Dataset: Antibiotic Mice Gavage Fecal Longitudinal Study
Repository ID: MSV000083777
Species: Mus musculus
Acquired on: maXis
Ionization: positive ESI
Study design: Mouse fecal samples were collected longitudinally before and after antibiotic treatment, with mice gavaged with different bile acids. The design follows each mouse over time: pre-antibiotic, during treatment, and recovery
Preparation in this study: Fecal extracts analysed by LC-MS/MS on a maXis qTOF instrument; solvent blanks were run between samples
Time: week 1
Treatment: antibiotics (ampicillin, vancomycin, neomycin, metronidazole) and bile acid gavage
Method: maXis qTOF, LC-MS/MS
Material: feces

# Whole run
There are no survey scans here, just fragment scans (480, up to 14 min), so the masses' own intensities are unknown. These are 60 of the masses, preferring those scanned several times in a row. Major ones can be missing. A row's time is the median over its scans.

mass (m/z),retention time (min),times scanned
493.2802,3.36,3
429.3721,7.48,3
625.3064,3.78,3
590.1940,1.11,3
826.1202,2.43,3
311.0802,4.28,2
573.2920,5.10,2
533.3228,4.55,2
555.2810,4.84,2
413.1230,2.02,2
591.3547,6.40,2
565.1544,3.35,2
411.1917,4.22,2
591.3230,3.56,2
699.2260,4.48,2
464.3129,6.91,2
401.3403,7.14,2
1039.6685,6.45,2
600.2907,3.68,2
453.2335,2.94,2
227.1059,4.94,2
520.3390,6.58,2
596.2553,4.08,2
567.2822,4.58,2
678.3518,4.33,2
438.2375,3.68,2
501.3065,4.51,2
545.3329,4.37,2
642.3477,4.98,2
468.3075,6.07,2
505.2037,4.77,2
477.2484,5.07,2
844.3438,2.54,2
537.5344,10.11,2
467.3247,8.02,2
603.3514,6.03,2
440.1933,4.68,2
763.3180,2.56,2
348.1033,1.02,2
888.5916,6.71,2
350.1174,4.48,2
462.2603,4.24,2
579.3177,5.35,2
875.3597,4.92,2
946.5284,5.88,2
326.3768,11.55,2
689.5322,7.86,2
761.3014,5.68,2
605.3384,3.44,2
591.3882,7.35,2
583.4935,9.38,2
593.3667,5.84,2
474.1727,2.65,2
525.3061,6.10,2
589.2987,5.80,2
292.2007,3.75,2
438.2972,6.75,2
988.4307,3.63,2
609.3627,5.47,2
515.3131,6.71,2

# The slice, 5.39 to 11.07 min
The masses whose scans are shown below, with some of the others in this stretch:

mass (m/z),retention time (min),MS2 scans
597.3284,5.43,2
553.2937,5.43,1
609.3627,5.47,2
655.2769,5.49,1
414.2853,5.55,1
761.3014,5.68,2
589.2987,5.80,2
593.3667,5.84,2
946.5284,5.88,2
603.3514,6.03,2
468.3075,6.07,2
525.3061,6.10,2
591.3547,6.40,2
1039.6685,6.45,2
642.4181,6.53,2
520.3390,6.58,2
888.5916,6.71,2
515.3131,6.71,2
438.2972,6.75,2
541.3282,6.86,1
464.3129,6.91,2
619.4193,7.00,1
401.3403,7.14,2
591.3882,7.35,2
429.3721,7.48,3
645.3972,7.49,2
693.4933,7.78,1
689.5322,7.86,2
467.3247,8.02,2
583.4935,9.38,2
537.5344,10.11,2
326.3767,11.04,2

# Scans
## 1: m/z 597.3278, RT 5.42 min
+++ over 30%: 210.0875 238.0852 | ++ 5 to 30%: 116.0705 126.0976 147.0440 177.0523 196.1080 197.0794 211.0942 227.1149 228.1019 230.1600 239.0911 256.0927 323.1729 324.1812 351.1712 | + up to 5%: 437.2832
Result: Tentative composition C32H45N4O7+. This ion alone may not settle the call. Estimated probability 0.70.
Fragment ions:
- 351.1712 C21H23N2O3+
- 324.1812 C17H26NO5+
- 323.1729 C17H25NO5+•
- 256.0927 C10H14N3O5+
- 238.0852 C15H12NO2+
- 228.1019 C14H14NO2+
- 211.0942 C9H13N3O3+•
- 210.0875 C9H12N3O3+
- 197.0794 C8H11N3O3+•
- 196.1080 C9H14N3O2+
- 147.0440 C9H7O2+
- 116.0705 C5H10NO2+

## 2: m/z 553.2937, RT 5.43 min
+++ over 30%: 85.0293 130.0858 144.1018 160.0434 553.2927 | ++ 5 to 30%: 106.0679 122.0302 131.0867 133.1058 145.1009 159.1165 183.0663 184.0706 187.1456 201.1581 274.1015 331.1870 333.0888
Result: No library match. No confident formula. Small ions: 159.1165 C12H15+, 145.1009 C11H13+, 144.1018 C7H14NO2+.

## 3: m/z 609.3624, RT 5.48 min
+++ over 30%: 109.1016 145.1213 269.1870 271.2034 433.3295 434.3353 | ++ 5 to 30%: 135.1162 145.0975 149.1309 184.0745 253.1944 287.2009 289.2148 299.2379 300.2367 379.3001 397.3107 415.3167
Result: Tentative composition C33H53O10+. A better scan would help confirm this. Estimated probability 0.78.
Fragment ions:
- 433.3295 C27H45O4+
- 397.3107 C27H41O2+
- 379.3001 C27H39O+
- 289.2148 C19H29O2+
- 287.2009 C19H27O2+
- 253.1944 C19H25+
- 145.1213 C8H17O2+
- 135.1162 C10H15+
- 109.1016 C8H13+

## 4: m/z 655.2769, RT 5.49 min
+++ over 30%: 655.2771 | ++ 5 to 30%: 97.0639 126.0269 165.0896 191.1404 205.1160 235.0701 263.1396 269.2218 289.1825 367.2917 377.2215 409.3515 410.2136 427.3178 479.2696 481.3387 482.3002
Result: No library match. No confident formula.

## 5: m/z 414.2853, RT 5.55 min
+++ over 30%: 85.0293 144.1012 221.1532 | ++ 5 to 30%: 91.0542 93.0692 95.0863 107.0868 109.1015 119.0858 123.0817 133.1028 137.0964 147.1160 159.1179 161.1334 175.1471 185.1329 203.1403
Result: Lipid: CAR 15:2;O2 (C22H39NO6, [M+H]+). Only the carbons, unsaturation and extra oxygens of the chain are known.
Fragment ions:
- 221.1532 C14H21O2+
- 185.1329 C14H17+
- 175.1471 C13H19+
- 147.1160 C11H15+
- 144.1012 C7H14NO2+
- 137.0964 C9H13O+
- 119.0858 C9H11+
- 109.1015 C8H13+
- 95.0863 C7H11+
- 93.0692 C7H9+
- 91.0542 C7H7+

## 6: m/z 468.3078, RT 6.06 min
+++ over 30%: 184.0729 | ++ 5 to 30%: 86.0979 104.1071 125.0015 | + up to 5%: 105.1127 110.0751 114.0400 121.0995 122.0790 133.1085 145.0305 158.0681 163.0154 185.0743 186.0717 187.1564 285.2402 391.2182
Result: Fragments are those of a lysophosphatidylcholine. Mass fits LPC 14:0, C22H46NO7P, as [M+H]+. Branching and the place of the chain on the backbone are not determined.
Fragment ions:
- 184.0729 C5H15NO4P+
- 104.1071 C5H14NO+

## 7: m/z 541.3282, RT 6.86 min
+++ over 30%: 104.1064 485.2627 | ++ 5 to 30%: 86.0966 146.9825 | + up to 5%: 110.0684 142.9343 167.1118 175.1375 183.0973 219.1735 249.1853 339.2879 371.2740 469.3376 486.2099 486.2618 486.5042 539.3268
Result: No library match. No confident formula. Small ions: 104.1064 C5H14NO+, 86.0966 C5H12N+.

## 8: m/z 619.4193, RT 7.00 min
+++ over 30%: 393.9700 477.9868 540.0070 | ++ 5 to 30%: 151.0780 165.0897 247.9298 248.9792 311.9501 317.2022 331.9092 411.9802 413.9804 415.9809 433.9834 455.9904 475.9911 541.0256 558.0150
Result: Tentative composition C36H59O8+. Some main peaks are unassigned, so the spectrum may be mixed.

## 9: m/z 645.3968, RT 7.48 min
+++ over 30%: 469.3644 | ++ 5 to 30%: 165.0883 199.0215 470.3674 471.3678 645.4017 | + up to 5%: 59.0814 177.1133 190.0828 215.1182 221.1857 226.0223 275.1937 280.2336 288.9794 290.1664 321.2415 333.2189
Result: Ion C35H58NaO9+, likely [M+Na]+ of C35H58O9; structure open. Estimated probability 0.95.
Fragment ions:
- 645.4017 precursor
- 469.3644 C29H50NaO3+
- 333.2189 C22H30NaO+
- 199.0215 C6H8NaO6+
- 165.0883 C8H14NaO2+

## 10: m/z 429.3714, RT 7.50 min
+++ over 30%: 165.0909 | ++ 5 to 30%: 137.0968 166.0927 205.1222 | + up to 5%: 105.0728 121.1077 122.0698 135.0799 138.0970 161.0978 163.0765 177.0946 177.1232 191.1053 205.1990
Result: Tentative composition C29H49O2+. A better scan would help confirm this. Estimated probability 0.72.
Fragment ions:
- 205.1222 C13H17O2+
- 165.0909 C10H13O2+
- 137.0968 C9H13O+

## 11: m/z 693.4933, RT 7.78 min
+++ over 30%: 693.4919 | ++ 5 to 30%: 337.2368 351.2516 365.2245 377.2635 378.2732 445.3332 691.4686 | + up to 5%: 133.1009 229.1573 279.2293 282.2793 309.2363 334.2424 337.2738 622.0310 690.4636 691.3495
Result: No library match. No confident formula. Small ions: 133.1009 C10H13+.

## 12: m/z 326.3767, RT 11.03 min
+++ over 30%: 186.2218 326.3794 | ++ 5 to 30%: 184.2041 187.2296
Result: [M]+ of C22H48N: Didecyl-dimethylammonium, CCCCCCCCCC[N+](C)(C)CCCCCCCCCC, or an isomer much like it. Estimated probability 0.96. Likely class: Organonitrogen compounds.
Fragment ions:
- 326.3794 precursor
- 186.2218 C12H28N+

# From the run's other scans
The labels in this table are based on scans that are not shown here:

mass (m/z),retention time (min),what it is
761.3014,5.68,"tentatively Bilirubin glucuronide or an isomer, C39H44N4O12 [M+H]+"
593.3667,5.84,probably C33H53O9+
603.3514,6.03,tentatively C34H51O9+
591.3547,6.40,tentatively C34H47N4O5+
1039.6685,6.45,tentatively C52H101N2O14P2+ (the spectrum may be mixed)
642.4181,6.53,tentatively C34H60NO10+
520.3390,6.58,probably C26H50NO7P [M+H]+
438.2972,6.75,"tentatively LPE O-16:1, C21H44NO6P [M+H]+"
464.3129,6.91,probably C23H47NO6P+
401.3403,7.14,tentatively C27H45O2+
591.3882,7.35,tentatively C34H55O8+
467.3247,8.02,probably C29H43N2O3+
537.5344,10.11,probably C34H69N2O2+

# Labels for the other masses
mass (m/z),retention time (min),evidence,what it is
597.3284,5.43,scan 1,tentatively C32H45N4O7+
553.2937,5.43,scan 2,unknown
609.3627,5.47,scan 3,tentatively C33H53O10+
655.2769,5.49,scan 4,unknown
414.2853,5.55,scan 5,"CAR 15:2;O2, C22H39NO6 [M+H]+"
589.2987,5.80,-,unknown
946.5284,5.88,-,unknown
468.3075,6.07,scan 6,"LPC 14:0, C22H46NO7P [M+H]+"
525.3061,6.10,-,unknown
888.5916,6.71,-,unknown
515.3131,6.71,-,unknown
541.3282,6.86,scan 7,unknown
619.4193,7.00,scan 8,tentatively C36H59O8+ (the spectrum may be mixed)
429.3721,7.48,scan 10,tentatively C29H49O2+
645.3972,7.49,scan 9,probably C35H58O9 [M+Na]+
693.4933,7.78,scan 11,unknown
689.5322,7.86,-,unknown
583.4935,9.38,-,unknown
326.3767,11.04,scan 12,"Didecyl-dimethylammonium or an isomer, C22H48N [M]+, usually a lab contaminant"